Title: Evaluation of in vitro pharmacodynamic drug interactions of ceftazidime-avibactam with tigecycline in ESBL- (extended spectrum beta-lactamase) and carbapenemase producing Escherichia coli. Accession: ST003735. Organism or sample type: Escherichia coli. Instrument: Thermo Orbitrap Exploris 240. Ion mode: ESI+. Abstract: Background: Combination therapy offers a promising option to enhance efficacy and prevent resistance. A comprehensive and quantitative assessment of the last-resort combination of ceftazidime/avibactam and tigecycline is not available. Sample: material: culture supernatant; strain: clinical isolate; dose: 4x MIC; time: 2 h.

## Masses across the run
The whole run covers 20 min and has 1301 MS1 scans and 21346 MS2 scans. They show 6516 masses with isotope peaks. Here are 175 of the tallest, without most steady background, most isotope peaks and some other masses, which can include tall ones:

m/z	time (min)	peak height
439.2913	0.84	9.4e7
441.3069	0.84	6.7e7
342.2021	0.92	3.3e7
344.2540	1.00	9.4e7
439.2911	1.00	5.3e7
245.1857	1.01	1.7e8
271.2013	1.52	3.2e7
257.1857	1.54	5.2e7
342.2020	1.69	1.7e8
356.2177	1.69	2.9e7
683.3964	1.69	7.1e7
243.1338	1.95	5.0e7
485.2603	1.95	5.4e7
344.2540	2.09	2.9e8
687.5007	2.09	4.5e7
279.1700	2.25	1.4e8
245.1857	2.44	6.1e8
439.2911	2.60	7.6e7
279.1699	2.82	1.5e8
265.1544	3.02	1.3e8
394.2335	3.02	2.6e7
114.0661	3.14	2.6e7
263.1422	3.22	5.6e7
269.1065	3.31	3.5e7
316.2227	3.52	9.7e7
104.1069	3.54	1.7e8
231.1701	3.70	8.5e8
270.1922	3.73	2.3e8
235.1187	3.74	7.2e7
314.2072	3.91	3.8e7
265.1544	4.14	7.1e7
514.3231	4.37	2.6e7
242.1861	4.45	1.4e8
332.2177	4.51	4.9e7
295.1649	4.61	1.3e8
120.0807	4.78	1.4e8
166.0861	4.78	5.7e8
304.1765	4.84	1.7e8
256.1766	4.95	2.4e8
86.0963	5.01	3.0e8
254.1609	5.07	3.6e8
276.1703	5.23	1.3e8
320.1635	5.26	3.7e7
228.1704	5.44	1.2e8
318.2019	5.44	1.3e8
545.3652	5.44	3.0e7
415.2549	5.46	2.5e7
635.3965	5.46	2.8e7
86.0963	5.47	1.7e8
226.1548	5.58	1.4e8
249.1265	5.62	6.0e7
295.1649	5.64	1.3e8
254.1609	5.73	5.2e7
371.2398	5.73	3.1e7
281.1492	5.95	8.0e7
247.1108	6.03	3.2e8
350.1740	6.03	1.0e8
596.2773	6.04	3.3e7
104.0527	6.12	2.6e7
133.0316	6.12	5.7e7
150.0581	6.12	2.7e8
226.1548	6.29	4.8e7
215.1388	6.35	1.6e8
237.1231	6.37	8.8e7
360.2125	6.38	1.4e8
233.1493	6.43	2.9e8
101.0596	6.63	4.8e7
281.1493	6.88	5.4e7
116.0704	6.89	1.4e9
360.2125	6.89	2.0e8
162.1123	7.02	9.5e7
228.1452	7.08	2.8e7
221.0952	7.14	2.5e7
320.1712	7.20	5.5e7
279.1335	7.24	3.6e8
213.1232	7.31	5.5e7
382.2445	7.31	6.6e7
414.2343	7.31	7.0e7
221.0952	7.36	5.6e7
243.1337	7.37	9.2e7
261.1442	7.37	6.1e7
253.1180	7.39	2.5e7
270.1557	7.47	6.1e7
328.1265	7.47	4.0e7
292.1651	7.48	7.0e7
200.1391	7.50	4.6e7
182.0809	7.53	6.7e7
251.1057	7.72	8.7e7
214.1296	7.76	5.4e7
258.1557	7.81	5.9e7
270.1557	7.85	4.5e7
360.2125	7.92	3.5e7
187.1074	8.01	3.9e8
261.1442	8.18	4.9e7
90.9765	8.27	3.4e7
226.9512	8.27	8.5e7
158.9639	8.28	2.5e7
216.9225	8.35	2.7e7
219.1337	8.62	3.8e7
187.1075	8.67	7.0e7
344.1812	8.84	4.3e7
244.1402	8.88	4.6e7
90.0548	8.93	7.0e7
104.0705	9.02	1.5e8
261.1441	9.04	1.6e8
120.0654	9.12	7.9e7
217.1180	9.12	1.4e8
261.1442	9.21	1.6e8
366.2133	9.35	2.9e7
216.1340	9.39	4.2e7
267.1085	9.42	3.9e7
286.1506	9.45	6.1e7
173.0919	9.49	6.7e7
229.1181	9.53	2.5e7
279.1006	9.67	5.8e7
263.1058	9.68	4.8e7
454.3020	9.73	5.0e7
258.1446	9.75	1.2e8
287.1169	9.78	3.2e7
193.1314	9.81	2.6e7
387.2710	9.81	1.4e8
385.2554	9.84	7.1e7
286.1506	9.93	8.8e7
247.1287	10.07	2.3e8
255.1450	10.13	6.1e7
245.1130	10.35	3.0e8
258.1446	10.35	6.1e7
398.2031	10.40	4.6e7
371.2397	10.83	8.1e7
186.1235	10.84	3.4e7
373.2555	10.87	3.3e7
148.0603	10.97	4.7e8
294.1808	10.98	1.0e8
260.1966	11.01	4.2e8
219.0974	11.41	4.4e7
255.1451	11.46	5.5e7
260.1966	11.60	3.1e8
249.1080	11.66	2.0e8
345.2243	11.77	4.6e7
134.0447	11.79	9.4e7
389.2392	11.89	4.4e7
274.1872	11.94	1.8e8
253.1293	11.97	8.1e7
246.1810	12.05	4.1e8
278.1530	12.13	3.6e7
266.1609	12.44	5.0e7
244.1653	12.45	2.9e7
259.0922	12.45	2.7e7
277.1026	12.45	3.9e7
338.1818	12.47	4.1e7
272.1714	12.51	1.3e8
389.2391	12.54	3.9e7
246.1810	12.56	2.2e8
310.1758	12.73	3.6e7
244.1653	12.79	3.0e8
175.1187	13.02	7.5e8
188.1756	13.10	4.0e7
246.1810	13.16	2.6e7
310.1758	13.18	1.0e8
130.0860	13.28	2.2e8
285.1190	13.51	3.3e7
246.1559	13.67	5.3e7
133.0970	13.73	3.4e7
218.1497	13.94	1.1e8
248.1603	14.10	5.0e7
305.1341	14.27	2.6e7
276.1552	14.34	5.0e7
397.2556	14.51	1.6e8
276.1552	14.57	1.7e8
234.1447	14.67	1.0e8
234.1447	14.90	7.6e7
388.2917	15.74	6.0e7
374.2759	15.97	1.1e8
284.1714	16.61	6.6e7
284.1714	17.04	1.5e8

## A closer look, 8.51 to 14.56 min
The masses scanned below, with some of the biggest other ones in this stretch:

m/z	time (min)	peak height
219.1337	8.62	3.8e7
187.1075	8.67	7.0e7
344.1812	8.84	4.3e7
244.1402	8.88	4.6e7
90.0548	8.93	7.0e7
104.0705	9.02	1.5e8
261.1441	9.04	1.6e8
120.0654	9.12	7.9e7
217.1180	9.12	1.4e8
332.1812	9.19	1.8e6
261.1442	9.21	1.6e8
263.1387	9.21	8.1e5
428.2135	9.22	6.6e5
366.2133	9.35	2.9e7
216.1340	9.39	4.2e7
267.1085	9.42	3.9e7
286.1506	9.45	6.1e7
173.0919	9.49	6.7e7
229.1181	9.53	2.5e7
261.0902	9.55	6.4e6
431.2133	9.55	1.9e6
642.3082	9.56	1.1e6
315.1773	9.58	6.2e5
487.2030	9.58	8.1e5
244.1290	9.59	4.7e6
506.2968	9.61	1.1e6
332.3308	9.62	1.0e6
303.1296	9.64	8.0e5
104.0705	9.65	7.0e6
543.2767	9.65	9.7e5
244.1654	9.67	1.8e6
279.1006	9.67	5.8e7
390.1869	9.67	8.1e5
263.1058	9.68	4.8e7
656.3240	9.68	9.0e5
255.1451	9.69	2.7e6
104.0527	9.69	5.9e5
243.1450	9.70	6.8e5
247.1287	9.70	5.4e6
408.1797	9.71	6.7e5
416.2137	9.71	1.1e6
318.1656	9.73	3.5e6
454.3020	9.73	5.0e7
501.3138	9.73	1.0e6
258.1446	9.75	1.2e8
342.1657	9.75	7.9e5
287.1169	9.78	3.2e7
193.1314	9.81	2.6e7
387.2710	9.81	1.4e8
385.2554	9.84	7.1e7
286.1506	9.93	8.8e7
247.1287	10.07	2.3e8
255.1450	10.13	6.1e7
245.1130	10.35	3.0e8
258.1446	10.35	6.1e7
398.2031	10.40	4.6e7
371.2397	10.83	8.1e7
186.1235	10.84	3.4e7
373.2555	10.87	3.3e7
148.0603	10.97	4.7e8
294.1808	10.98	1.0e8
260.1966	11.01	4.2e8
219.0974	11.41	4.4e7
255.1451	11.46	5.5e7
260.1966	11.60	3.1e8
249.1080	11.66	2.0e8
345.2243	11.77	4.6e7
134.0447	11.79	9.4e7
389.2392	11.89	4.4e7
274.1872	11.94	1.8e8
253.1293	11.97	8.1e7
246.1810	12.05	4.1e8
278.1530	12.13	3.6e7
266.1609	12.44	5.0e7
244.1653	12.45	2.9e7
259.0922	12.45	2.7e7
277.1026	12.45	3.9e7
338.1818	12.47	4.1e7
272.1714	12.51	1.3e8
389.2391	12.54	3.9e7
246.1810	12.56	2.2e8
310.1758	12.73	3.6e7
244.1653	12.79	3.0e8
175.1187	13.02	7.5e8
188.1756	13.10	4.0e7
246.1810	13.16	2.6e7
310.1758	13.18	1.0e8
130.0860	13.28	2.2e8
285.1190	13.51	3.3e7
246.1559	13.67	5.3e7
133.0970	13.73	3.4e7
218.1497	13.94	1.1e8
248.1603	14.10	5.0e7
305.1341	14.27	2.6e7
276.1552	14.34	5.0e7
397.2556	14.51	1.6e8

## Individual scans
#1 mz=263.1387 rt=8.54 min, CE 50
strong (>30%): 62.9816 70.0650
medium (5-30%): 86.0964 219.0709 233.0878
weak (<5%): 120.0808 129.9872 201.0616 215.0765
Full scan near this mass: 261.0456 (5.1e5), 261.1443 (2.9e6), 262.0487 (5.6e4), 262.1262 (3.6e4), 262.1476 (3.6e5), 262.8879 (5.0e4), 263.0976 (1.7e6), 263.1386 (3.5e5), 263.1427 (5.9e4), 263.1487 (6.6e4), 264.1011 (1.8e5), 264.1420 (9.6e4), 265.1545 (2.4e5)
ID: Composition C14H19N2O3+; not identified further. May be an in-source fragment. The spectrum may be mixed.

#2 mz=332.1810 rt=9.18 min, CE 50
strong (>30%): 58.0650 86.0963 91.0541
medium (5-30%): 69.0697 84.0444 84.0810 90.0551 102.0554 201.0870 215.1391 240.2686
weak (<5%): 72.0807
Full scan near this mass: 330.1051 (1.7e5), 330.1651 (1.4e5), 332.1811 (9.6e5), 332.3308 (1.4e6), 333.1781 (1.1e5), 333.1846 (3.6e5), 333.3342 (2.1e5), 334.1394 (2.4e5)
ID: Fragments with one fitting formula: 91.0541 C7H7+, 90.0551 C3H8NO2+, 86.0963 C5H12N+, 84.0810 C5H10N+, 84.0444 C4H6NO+, 69.0697 C5H9+, 58.0650 C3H8N+. Possible markers: 91.0541 (benzyl or tropylium), 86.0963 (leucine or isoleucine immonium), 84.0444 (glutamate or glutamine fragment). The spectrum may be mixed.

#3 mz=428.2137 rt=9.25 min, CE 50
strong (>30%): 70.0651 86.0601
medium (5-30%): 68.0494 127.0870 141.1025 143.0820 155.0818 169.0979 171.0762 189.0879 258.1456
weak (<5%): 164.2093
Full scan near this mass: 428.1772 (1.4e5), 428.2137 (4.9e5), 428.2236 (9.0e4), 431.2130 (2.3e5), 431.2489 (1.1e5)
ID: Likely formula C18H29N5O7 ([M+H]+, ion C18H30N5O7+).
Peak assignments: 68.0494 = C4H6N+; 70.0651 = C4H8N+; 86.0601 = C4H8NO+; 127.0870 = C6H11N2O+; 141.1025 = C7H13N2O+; 143.0820 = C6H11N2O2+; 155.0818 = C7H11N2O2+; 169.0979 = C8H13N2O2+; 171.0762 = C7H11N2O3+

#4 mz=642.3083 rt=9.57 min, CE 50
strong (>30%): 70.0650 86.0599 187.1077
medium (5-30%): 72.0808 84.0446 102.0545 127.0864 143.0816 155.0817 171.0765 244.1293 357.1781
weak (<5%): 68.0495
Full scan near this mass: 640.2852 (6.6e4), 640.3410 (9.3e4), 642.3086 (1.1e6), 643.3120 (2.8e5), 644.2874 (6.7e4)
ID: Likely formula C27H43N7O11 ([M+H]+, ion C27H44N7O11+).
Peak assignments: 68.0495 = C4H6N+; 70.0650 = C4H8N+; 72.0808 = C4H10N+; 84.0446 = C4H6NO+; 86.0599 = C4H8NO+; 102.0545 = C4H8NO2+; 127.0864 = C6H11N2O+; 143.0816 = C6H11N2O2+; 155.0817 = C7H11N2O2+; 171.0765 = C7H11N2O3+; 187.1077 = C8H15N2O3+; 244.1293 = C10H18N3O4+; 357.1781 = C17H27NO7+•

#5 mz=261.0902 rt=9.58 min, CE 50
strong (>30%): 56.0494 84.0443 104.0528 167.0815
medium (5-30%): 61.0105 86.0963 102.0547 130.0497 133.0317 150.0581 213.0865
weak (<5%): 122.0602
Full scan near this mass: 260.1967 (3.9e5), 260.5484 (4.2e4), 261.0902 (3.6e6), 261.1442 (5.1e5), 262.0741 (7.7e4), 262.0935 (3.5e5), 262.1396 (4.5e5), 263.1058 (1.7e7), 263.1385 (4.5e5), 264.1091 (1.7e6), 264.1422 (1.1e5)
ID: Formula C10H16N2O4S, ion [M+H]+. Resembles PyroGlu-Met (CSCCC(NC(=O)C1CCC(=O)N1)C(=O)O) but not peak for peak; possibly an isomer.
Peak assignments: 84.0443 = C4H6NO+; 86.0963 = C5H12N+; 102.0547 = C4H8NO2+; 104.0528 = C4H10NS+; 122.0602 = C7H8NO+; 130.0497 = C5H8NO3+; 133.0317 = C5H9O2S+; 150.0581 = C5H12NO2S+; 167.0815 = C8H11N2O2+ (C2H6O2S lost); 213.0865 = C9H13N2O4+ (CH4S lost)

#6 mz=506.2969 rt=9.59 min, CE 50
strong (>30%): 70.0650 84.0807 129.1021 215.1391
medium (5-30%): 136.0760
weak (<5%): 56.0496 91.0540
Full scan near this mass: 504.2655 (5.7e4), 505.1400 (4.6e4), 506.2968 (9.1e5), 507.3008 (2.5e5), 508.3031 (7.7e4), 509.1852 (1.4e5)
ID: Composition C25H40N5O6+; not identified further.
Peak assignments: 70.0650 = C4H8N+; 84.0807 = C5H10N+; 91.0540 = C7H7+; 129.1021 = C6H13N2O+; 136.0760 = C8H10NO+; 215.1391 = C10H19N2O3+

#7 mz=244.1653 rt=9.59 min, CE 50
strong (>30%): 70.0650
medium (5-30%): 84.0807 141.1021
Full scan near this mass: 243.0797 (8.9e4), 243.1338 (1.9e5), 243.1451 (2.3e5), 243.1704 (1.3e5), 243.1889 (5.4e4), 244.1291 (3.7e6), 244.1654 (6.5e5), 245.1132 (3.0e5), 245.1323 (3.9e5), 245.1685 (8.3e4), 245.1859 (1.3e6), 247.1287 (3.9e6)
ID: Composition C11H22N3O3+; not identified further. May be an in-source fragment.
Peak assignments: 70.0650 = C4H8N+; 84.0807 = C5H10N+; 141.1021 = C7H13N2O+

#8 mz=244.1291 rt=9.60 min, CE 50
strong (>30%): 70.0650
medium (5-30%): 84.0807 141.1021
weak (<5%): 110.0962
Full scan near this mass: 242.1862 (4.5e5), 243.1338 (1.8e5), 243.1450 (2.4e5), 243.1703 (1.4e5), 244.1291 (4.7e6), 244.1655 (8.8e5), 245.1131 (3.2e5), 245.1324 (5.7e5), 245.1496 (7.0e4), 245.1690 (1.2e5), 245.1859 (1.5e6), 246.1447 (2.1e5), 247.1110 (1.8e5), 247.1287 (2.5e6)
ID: Composition C10H18N3O4+; not identified further.
Peak assignments: 70.0650 = C4H8N+; 84.0807 = C5H10N+; 141.1021 = C7H13N2O+

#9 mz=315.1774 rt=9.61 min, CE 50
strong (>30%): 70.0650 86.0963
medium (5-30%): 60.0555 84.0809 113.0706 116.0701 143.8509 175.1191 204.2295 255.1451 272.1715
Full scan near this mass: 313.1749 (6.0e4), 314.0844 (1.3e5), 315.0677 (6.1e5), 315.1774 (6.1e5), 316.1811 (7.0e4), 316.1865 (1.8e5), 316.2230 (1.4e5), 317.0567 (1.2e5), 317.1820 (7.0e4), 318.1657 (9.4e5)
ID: Likely formula C12H22N6O4 ([M+H]+, ion C12H23N6O4+). Class: Polypeptides.
Peak assignments: 70.0650 = C4H8N+; 84.0809 = C5H10N+; 86.0963 = C5H12N+; 113.0706 = C5H9N2O+; 116.0701 = C5H10NO2+; 175.1191 = C6H15N4O2+; 255.1451 = C11H19N4O3+ (CH4N2O lost); 272.1715 = C11H22N5O3+ (HNCO lost)

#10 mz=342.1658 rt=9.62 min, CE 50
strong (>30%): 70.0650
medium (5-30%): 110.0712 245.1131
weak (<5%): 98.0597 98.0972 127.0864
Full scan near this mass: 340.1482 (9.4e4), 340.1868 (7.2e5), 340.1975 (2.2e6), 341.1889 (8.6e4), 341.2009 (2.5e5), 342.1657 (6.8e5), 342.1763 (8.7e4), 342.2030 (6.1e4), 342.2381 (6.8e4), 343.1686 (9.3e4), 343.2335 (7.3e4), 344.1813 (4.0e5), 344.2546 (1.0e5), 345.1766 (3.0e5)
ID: Likely formula C15H23N3O6 ([M+H]+, ion C15H24N3O6+).
Peak assignments: 70.0650 = C4H8N+; 110.0712 = C5H8N3+; 245.1131 = C10H17N2O5+ (C5H7NO lost)

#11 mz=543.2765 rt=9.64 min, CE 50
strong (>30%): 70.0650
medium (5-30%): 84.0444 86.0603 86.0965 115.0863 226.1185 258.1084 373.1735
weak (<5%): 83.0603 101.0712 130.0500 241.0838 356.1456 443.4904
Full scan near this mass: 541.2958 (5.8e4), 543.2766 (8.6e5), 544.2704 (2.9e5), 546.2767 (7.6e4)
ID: Likely formula C23H38N6O9 ([M+H]+, ion C23H39N6O9+).
Peak assignments: 70.0650 = C4H8N+; 84.0444 = C4H6NO+; 86.0603 = C4H8NO+; 86.0965 = C5H12N+; 101.0712 = C4H9N2O+; 115.0863 = C5H11N2O+; 226.1185 = C10H16N3O3+; 258.1084 = C10H16N3O5+; 356.1456 = C15H22N3O7+; 373.1735 = C17H27NO8+•

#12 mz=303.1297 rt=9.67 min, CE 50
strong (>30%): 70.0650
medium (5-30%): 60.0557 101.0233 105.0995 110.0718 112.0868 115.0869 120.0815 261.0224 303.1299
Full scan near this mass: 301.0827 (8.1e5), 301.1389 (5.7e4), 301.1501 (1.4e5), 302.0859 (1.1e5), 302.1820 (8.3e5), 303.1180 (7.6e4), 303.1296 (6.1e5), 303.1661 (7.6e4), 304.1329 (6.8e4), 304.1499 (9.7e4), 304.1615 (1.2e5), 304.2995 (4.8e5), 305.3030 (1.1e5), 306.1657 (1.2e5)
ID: Likely formula C11H18N4O6 ([M+H]+, ion C11H19N4O6+).
Ranked candidates for C11H18N4O6 [M+H]+: N=C(N)NCCCC(NC(=O)C(=O)CCC(=O)O)C(=O)O (in silico) (8%); N=C(N)NCCCC(NC(=O)CCC(=O)C(=O)O)C(=O)O (in silico) (8%); NC(N)=NCCCC(N)C(=O)OC(=O)CCC(=O)C(=O)O (3%); none of these (81%)
Peak assignments: 70.0650 = C4H8N+; 101.0233 = C4H5O3+; 110.0718 = C5H8N3+; 112.0868 = C5H10N3+; 115.0869 = C5H11N2O+; 120.0815 = C8H10N+; 303.1299 = precursor

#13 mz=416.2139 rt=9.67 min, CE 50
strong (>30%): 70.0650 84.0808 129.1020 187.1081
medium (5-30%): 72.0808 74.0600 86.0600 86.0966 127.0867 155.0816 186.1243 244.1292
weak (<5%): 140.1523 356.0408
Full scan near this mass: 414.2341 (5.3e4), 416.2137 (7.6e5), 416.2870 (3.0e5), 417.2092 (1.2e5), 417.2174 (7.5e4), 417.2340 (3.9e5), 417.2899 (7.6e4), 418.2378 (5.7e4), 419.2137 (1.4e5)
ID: Likely formula C17H29N5O7 ([M+H]+, ion C17H30N5O7+).
Peak assignments: 70.0650 = C4H8N+; 72.0808 = C4H10N+; 74.0600 = C3H8NO+; 84.0808 = C5H10N+; 86.0600 = C4H8NO+; 86.0966 = C5H12N+; 127.0867 = C6H11N2O+; 129.1020 = C6H13N2O+; 155.0816 = C7H11N2O2+; 186.1243 = C8H16N3O2+; 187.1081 = C8H15N2O3+; 244.1292 = C10H18N3O4+

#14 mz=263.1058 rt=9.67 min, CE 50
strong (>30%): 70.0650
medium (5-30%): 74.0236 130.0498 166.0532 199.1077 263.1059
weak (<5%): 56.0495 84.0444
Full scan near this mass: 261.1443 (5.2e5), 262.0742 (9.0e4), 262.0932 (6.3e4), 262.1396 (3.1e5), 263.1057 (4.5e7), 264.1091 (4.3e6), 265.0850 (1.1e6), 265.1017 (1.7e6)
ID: Likely formula C10H18N2O4S ([M+H]+, ion C10H19N2O4S+). Class: Carboxylic acids and derivatives.
Ranked candidates for C10H18N2O4S [M+H]+: CS(=O)CCC(NC(=O)C1CCCN1)C(=O)O (in silico) (21%); none of these (79%)
Peak assignments: 70.0650 = C4H8N+; 74.0236 = C2H4NO2+; 84.0444 = C4H6NO+; 130.0498 = C5H8NO3+; 166.0532 = C5H12NO3S+ (C5H7NO lost); 199.1077 = C9H15N2O3+ (CH4OS lost); 263.1059 = precursor

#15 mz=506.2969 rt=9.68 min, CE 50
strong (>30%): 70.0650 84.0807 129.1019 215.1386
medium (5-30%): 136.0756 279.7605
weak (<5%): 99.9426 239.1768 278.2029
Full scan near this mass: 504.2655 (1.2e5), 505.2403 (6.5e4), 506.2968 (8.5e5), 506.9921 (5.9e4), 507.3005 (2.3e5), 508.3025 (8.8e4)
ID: Likely formula C25H39N5O6 ([M+H]+, ion C25H40N5O6+).
Ranked candidates for C25H39N5O6 [M+H]+: CC(C)C(NC(=O)C1CCCN1C(=O)C(Cc1ccc(O)cc1)NC(=O)C(N)CCCCN)C(=O)O (in silico) (10%); CC(C)C(NC(=O)C1CCCN1C(=O)C(CCCCN)NC(=O)C(N)Cc1ccc(O)cc1)C(=O)O (in silico) (6%); none of these (84%)
Peak assignments: 70.0650 = C4H8N+; 84.0807 = C5H10N+; 129.1019 = C6H13N2O+; 136.0756 = C8H10NO+; 215.1386 = C10H19N2O3+

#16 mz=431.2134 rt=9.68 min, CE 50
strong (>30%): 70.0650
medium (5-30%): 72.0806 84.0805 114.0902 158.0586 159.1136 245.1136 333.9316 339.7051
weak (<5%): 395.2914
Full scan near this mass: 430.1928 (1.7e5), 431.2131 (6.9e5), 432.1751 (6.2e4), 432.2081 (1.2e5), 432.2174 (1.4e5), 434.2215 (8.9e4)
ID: Likely formula C18H30N4O8 ([M+H]+, ion C18H31N4O8+).
Ranked candidates for C18H30N4O8 [M+H]+: CC(C)C(NC(=O)C(N)CO)C(=O)N1CCCC1C(=O)NC(CCC(=O)O)C(=O)O (in silico) (15%); none of these (85%)
Peak assignments: 70.0650 = C4H8N+; 72.0806 = C4H10N+; 84.0805 = C5H10N+; 159.1136 = C7H15N2O2+; 245.1136 = C10H17N2O5+

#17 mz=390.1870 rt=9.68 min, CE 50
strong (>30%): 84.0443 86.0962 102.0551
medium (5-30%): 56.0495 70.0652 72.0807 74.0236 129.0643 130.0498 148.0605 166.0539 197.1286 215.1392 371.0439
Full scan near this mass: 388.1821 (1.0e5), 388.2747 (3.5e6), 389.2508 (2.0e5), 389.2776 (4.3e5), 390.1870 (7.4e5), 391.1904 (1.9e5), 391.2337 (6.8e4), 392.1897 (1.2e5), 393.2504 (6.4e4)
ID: Likely formula C16H27N3O8 ([M+H]+, ion C16H28N3O8+).
Ranked candidates for C16H27N3O8 [M+H]+: Leu-Glu-Glu, CC(C)CC(N)C(=O)NC(CCC(=O)O)C(=O)NC(CCC(=O)O)C(=O)O (12%); Ile-Glu-Glu, CCC(C)C(N)C(=O)NC(CCC(=O)O)C(=O)NC(CCC(=O)O)C(=O)O (10%); none of these (78%)
Peak assignments: 56.0495 = C3H6N+; 70.0652 = C4H8N+; 72.0807 = C4H10N+; 74.0236 = C2H4NO2+; 84.0443 = C4H6NO+; 86.0962 = C5H12N+; 102.0551 = C4H8NO2+; 130.0498 = C5H8NO3+; 148.0605 = C5H10NO4+; 197.1286 = C10H17N2O2+; 215.1392 = C10H19N2O3+

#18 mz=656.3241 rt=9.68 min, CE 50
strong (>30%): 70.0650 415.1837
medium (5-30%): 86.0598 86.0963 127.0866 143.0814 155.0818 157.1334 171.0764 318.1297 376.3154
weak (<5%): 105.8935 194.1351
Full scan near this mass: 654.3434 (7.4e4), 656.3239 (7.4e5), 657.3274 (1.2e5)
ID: Likely formula C28H45N7O11 ([M+H]+, ion C28H46N7O11+).
Peak assignments: 70.0650 = C4H8N+; 86.0598 = C4H8NO+; 86.0963 = C5H12N+; 127.0866 = C6H11N2O+; 143.0814 = C6H11N2O2+; 155.0818 = C7H11N2O2+; 157.1334 = C8H17N2O+; 171.0764 = C7H11N2O3+

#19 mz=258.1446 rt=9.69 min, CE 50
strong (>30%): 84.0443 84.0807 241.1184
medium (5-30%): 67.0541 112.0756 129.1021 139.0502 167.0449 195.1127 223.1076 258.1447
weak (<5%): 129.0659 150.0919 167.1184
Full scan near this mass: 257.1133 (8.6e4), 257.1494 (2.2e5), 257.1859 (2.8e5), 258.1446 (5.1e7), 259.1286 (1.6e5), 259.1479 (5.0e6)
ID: Composition C11H20N3O4+; not identified further. May be an in-source fragment.
Peak assignments: 67.0541 = C5H7+; 84.0443 = C4H6NO+; 84.0807 = C5H10N+; 112.0756 = C6H10NO+; 129.1021 = C6H13N2O+; 139.0502 = C6H7N2O2+; 150.0919 = C9H12NO+; 167.1184 = C9H15N2O+ (C2H5NO3 lost); 195.1127 = C10H15N2O2+ (CH5NO2 lost); 223.1076 = C11H15N2O3+ (H2O + NH3 lost); 241.1184 = C11H17N2O4+ (NH3 lost); 258.1447 = precursor

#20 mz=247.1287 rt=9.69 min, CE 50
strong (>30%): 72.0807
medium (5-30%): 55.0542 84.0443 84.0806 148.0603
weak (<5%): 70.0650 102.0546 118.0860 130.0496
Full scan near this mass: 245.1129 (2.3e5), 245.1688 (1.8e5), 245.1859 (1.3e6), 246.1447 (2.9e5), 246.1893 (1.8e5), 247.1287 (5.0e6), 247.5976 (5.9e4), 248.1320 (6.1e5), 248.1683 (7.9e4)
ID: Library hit: Val-Glu; C10H18N2O5; [M+H]+; CC(C)C(N)C(=O)NC(CCC(=O)O)C(=O)O.
Peak assignments: 55.0542 = C4H7+; 72.0807 = C4H10N+ valine immonium; 84.0443 = C4H6NO+; 102.0546 = C4H8NO2+; 130.0496 = C5H8NO3+; 148.0603 = C5H10NO4+ (piece *NC(CCC(=O)O)C(=O)O)

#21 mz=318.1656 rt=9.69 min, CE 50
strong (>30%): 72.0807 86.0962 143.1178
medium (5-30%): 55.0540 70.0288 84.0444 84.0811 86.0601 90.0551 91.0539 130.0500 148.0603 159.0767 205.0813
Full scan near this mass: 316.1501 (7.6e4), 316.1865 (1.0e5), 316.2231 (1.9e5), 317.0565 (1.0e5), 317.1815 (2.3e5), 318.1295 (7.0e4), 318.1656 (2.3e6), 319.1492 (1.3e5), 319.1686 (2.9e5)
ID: Likely formula C13H23N3O6 ([M+H]+, ion C13H24N3O6+).
Ranked candidates for C13H23N3O6 [M+H]+: Leu-Asp-Ala, CC(C)CC(N)C(=O)NC(CC(=O)O)C(=O)NC(C)C(=O)O (15%); Ile-Asp-Ala, CCC(C)C(N)C(=O)NC(CC(=O)O)C(=O)NC(C)C(=O)O (8%); none of these (77%)
Peak assignments: 55.0540 = C4H7+; 70.0288 = C3H4NO+; 72.0807 = C4H10N+; 84.0444 = C4H6NO+; 84.0811 = C5H10N+; 86.0601 = C4H8NO+; 86.0962 = C5H12N+; 90.0551 = C3H8NO2+; 91.0539 = C7H7+; 130.0500 = C5H8NO3+; 143.1178 = C7H15N2O+; 148.0603 = C5H10NO4+; 159.0767 = C6H11N2O3+; 205.0813 = C7H13N2O5+

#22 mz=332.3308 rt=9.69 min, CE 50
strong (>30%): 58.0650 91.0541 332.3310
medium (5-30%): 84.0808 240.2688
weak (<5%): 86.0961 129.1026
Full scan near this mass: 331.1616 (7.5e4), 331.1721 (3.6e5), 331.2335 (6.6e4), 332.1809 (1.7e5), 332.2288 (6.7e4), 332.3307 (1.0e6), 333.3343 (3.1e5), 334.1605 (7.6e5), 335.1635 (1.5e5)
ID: Composition C23H42N+; not identified further.
Peak assignments: 58.0650 = C3H8N+; 84.0808 = C5H10N+; 91.0541 = C7H7+; 240.2688 = C16H34N+ (C7H8 lost); 332.3310 = precursor

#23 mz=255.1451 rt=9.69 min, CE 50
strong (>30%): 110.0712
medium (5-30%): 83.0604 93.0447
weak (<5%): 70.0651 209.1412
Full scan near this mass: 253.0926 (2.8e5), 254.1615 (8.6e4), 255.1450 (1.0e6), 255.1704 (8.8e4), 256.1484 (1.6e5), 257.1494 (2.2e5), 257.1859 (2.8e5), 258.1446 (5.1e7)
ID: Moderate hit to histidyl-dl-valine, CC(C)C(NC(=O)C(N)Cc1c[nH]cn1)C(=O)O; C11H18N4O3 as [M+H]+. The formula is firmer than the structure.
Peak assignments: 70.0651 = C4H8N+; 83.0604 = C4H7N2+; 93.0447 = C5H5N2+; 110.0712 = C5H8N3+

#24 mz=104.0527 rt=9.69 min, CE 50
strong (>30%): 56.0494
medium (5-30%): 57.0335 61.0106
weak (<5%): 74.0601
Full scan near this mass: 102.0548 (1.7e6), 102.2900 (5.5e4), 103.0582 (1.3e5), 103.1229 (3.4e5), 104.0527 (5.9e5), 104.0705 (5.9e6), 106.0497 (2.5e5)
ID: Composition C4H10NS+; not identified further. May be an in-source fragment.
Peak assignments: 56.0494 = C3H6N+ (CH4S lost); 61.0106 = C2H5S+ (C2H5N lost)

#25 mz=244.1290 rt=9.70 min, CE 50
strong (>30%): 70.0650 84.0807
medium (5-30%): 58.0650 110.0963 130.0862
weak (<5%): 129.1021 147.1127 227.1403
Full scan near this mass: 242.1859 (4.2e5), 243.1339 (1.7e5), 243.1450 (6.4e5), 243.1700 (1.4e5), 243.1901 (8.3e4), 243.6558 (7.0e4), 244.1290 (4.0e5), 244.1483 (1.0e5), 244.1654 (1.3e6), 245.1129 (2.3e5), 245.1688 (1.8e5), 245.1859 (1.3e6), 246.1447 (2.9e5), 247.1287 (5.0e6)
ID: Likely formula C10H17N3O4 ([M+H]+, ion C10H18N3O4+).
Ranked candidates for C10H17N3O4 [M+H]+: Pro-Ala-Gly, CC(NC(=O)C1CCCN1)C(=O)NCC(=O)O (7%); Pro-Gly-Ala, CC(NC(=O)CNC(=O)C1CCCN1)C(=O)O (5%); Pro-Gln, NC(=O)CCC(NC(=O)C1CCCN1)C(=O)O (4%); Gly-Ala-Pro, CC(NC(=O)CN)C(=O)N1CCCC1C(=O)O (4%); none of these (80%)
Peak assignments: 58.0650 = C3H8N+; 70.0650 = C4H8N+; 84.0807 = C5H10N+; 110.0963 = C7H12N+; 130.0862 = C6H12NO2+; 147.1127 = C6H15N2O2+ (C4H3NO2 lost)

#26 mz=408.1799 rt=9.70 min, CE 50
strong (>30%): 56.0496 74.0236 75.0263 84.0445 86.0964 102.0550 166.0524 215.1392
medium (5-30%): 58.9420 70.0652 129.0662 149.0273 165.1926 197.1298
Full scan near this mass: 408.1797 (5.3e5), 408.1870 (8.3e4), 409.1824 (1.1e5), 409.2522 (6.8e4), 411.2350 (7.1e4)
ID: Likely formula C16H29N3O7S ([M+H]+, ion C16H30N3O7S+).
Peak assignments: 56.0496 = C3H6N+; 70.0652 = C4H8N+; 74.0236 = C2H4NO2+; 84.0445 = C4H6NO+; 86.0964 = C5H12N+; 102.0550 = C4H8NO2+; 129.0662 = C5H9N2O2+; 149.0273 = C5H9O3S+; 215.1392 = C10H19N2O3+

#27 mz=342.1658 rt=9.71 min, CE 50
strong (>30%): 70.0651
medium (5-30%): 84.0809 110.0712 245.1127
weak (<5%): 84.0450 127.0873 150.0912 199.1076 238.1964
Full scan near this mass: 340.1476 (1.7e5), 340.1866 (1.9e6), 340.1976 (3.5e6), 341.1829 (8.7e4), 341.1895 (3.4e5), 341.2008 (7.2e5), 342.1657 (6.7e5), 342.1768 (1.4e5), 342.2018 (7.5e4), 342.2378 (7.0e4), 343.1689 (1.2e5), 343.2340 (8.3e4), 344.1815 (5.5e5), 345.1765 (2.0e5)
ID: Likely formula C15H23N3O6 ([M+H]+, ion C15H24N3O6+).
Peak assignments: 70.0651 = C4H8N+; 84.0809 = C5H10N+; 110.0712 = C5H8N3+; 127.0873 = C6H11N2O+; 245.1127 = C10H17N2O5+ (C5H7NO lost)

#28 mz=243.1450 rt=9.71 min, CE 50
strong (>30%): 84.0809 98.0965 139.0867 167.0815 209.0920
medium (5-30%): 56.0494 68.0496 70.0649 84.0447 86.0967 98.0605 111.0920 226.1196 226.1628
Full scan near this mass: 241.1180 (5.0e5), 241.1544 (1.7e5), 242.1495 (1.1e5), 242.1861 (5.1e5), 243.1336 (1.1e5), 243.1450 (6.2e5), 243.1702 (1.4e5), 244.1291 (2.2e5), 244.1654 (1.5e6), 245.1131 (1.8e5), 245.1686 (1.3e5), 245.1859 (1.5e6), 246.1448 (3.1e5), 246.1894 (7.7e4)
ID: Composition C10H19N4O3+; not identified further. Class: Carboxylic acids and derivatives.
Ranked candidates for C10H18N4O3 [M+H]+: 2-amino-N-(2-oxoazepan-3-yl)butanediamide, NC(=O)CC(N)C(=O)NC1CCCCNC1=O (20%); none of these (80%)
Peak assignments: 56.0494 = C3H6N+; 68.0496 = C4H6N+; 70.0649 = C4H8N+; 84.0447 = C4H6NO+; 84.0809 = C5H10N+; 86.0967 = C5H12N+; 98.0605 = C5H8NO+; 98.0965 = C6H12N+; 111.0920 = C6H11N2+; 139.0867 = C7H11N2O+; 167.0815 = C8H11N2O2+ (C2H8N2O lost)

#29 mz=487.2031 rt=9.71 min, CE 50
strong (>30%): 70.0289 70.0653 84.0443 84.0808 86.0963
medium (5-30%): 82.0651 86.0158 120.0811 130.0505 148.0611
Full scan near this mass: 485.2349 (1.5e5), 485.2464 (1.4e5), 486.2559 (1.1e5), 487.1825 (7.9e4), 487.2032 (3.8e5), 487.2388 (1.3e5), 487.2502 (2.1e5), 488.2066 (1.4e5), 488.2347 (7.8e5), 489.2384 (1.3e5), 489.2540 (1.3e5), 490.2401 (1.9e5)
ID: Composition C20H31N4O10+; not identified further.
Peak assignments: 70.0289 = C3H4NO+; 70.0653 = C4H8N+; 82.0651 = C5H8N+; 84.0443 = C4H6NO+; 84.0808 = C5H10N+; 86.0963 = C5H12N+; 120.0811 = C8H10N+; 130.0505 = C5H8NO3+; 148.0611 = C5H10NO4+

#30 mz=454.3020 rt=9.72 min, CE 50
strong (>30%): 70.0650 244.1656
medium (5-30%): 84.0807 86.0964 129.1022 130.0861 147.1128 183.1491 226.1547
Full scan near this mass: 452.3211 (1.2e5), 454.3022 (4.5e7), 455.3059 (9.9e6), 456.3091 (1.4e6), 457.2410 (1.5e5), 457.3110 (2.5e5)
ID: Composition C22H40N5O5+; not identified further. Class: Polypeptides.
Peak assignments: 70.0650 = C4H8N+; 84.0807 = C5H10N+; 86.0964 = C5H12N+; 129.1022 = C6H13N2O+; 130.0861 = C6H12NO2+; 147.1128 = C6H15N2O2+; 183.1491 = C10H19N2O+; 226.1547 = C11H20N3O2+; 244.1656 = C11H22N3O3+

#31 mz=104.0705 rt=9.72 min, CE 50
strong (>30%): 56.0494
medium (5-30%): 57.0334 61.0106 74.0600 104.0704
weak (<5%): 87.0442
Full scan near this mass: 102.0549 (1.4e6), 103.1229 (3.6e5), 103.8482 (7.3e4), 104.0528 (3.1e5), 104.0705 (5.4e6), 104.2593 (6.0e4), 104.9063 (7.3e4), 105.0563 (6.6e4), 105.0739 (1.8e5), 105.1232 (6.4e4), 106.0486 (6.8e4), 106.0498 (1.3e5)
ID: Composition C4H10NO2+; not identified further.
Peak assignments: 56.0494 = C3H6N+ (CH4O2 lost); 57.0334 = C3H5O+ (CH5NO lost); 74.0600 = C3H8NO+ (CH2O lost); 104.0704 = precursor

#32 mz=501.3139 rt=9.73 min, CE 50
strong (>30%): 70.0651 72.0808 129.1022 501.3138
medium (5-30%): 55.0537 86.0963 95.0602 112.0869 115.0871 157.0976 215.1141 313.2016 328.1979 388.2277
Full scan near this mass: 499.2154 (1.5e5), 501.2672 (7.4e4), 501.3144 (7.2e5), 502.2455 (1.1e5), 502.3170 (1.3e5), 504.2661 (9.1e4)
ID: Likely formula C21H40N8O6 ([M+H]+, ion C21H41N8O6+). Class: Polypeptides.
Peak assignments: 55.0537 = C4H7+; 70.0651 = C4H8N+; 72.0808 = C4H10N+; 86.0963 = C5H12N+; 95.0602 = C5H7N2+; 112.0869 = C5H10N3+; 115.0871 = C5H11N2O+; 129.1022 = C6H13N2O+; 157.0976 = C7H13N2O2+; 215.1141 = C8H15N4O3+; 328.1979 = C14H26N5O4+; 501.3138 = precursor

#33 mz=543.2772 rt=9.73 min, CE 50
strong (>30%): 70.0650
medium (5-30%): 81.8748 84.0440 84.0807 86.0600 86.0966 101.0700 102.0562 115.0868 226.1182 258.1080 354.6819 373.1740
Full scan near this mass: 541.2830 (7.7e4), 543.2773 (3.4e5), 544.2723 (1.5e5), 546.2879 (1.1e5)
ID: Likely formula C23H38N6O9 ([M+H]+, ion C23H39N6O9+).
Peak assignments: 70.0650 = C4H8N+; 84.0440 = C4H6NO+; 84.0807 = C5H10N+; 86.0600 = C4H8NO+; 86.0966 = C5H12N+; 101.0700 = C4H9N2O+; 115.0868 = C5H11N2O+; 226.1182 = C10H16N3O3+; 258.1080 = C10H16N3O5+; 373.1740 = C17H27NO8+•

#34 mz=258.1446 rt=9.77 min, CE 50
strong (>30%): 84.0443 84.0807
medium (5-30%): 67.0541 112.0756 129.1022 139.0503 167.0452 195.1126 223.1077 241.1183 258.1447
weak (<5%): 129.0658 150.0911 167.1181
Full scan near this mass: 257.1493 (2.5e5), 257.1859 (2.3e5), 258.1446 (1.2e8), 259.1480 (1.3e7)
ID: Likely formula C11H19N3O4 ([M+H]+, ion C11H20N3O4+).
Peak assignments: 67.0541 = C5H7+; 84.0443 = C4H6NO+; 84.0807 = C5H10N+; 112.0756 = C6H10NO+; 129.0658 = C5H9N2O2+; 129.1022 = C6H13N2O+; 139.0503 = C6H7N2O2+; 150.0911 = C9H12NO+; 167.1181 = C9H15N2O+ (C2H5NO3 lost); 195.1126 = C10H15N2O2+ (CH5NO2 lost); 223.1077 = C11H15N2O3+ (H2O + NH3 lost); 241.1183 = C11H17N2O4+ (NH3 lost); 258.1447 = precursor

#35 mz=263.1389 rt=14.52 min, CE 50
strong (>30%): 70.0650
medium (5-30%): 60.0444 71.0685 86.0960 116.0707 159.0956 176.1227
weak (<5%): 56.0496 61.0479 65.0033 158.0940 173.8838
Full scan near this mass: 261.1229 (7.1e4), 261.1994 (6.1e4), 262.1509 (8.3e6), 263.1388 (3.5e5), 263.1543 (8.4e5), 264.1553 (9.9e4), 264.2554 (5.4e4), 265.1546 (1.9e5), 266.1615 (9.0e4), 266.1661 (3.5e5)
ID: [M+H]+ of C14H18N2O3; probably Prolylyphenylalanine, O=C(O)C(Cc1ccccc1)NC(=O)C1CCCN1 or a near isomer. Class: Carboxylic acids and derivatives. The spectrum may be mixed.
Ranked candidates for C14H18N2O3 [M+H]+: Prolylyphenylalanine, O=C(O)C(Cc1ccccc1)NC(=O)C1CCCN1 (34%); none of these (66%)
Peak assignments: 60.0444 = C2H6NO+; 70.0650 = C4H8N+; 86.0960 = C5H12N+; 116.0707 = C5H10NO2+

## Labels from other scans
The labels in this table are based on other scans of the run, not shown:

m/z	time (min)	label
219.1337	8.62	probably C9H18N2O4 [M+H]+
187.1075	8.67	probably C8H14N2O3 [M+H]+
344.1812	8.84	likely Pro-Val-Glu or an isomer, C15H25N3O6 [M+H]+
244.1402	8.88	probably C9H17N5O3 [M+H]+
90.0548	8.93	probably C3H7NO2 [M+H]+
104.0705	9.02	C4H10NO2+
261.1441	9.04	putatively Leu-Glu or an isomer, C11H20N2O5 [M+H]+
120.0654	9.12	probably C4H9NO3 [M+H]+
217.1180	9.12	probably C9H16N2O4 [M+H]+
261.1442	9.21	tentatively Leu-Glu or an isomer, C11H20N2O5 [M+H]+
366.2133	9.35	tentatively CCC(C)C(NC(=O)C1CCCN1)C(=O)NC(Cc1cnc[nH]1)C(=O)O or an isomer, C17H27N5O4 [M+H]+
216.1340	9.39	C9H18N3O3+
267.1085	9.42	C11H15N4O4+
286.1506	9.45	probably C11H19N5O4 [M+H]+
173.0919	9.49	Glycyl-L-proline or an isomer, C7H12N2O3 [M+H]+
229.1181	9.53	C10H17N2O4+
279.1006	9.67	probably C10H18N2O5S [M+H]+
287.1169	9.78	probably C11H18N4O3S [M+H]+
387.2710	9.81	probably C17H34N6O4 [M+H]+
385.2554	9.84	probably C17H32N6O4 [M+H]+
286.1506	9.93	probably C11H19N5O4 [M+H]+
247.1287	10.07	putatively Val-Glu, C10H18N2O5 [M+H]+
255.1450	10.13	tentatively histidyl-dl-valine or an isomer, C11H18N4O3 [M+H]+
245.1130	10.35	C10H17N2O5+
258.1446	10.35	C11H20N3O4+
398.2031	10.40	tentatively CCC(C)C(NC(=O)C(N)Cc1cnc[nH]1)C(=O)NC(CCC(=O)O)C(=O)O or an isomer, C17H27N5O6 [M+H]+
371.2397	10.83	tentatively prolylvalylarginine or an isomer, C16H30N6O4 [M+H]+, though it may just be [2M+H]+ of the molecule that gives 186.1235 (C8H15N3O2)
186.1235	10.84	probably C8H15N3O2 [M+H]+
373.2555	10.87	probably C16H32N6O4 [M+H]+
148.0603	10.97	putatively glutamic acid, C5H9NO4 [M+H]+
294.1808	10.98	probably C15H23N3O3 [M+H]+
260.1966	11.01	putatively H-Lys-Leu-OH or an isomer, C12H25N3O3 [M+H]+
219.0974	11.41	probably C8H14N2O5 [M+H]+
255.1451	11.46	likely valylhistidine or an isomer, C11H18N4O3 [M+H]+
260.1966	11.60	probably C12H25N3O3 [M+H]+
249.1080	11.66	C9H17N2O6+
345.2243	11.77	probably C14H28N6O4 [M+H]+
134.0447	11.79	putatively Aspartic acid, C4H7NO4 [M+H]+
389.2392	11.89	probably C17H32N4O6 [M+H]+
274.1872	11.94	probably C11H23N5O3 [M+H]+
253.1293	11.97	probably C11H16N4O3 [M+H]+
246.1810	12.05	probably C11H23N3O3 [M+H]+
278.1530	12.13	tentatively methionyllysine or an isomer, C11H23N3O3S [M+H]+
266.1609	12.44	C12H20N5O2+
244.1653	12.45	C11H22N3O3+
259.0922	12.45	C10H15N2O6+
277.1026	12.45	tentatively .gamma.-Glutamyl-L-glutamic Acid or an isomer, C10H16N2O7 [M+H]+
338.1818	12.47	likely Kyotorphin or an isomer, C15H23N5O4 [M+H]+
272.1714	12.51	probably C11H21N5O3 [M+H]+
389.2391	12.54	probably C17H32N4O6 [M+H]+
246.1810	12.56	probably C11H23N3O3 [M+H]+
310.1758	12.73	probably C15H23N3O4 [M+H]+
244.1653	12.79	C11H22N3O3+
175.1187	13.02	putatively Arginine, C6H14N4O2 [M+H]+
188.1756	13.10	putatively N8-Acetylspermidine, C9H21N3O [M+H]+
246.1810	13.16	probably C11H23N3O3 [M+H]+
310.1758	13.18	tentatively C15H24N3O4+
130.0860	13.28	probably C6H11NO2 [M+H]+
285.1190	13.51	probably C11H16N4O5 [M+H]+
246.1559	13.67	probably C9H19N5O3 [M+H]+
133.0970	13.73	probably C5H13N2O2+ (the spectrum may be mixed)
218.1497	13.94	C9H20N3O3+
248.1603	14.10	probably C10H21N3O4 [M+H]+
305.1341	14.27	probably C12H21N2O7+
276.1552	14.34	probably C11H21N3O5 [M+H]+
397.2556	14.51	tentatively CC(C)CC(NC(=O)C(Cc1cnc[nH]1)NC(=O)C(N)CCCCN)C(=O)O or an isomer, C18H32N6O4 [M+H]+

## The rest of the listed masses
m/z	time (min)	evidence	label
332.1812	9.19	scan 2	unassigned
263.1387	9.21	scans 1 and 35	likely Prolylyphenylalanine or an isomer, C14H18N2O3 [M+H]+ (the spectrum may be mixed)
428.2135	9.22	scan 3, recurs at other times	probably C18H29N5O7 [M+H]+ (perhaps background, or a peak's tail)
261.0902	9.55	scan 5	tentatively PyroGlu-Met or an isomer, C10H16N2O4S [M+H]+
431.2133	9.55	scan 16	probably C18H30N4O8 [M+H]+
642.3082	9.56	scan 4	probably C27H43N7O11 [M+H]+
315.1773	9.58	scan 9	probably C12H22N6O4 [M+H]+
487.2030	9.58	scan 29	C20H31N4O10+
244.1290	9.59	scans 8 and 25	probably C10H17N3O4 [M+H]+
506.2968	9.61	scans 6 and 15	probably C25H39N5O6 [M+H]+
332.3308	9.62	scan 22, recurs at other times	C23H42N+ (perhaps background, or a peak's tail)
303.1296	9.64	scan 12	probably C11H18N4O6 [M+H]+
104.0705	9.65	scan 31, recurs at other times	C4H10NO2+ (perhaps background, or a peak's tail)
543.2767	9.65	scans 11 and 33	probably C23H38N6O9 [M+H]+
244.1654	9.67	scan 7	C11H22N3O3+
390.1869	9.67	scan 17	probably C16H27N3O8 [M+H]+
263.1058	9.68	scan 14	probably C10H18N2O4S [M+H]+
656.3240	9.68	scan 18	probably C28H45N7O11 [M+H]+
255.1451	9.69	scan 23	tentatively histidyl-dl-valine or an isomer, C11H18N4O3 [M+H]+
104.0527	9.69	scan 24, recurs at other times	C4H10NS+ (perhaps background, or a peak's tail)
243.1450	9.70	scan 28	C10H19N4O3+
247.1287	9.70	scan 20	putatively Val-Glu, C10H18N2O5 [M+H]+
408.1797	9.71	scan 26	probably C16H29N3O7S [M+H]+
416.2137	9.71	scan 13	probably C17H29N5O7 [M+H]+
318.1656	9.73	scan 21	probably C13H23N3O6 [M+H]+
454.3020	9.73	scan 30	C22H40N5O5+
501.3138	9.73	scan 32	probably C21H40N8O6 [M+H]+
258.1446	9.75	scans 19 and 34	probably C11H19N3O4 [M+H]+
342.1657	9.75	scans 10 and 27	probably C15H23N3O6 [M+H]+
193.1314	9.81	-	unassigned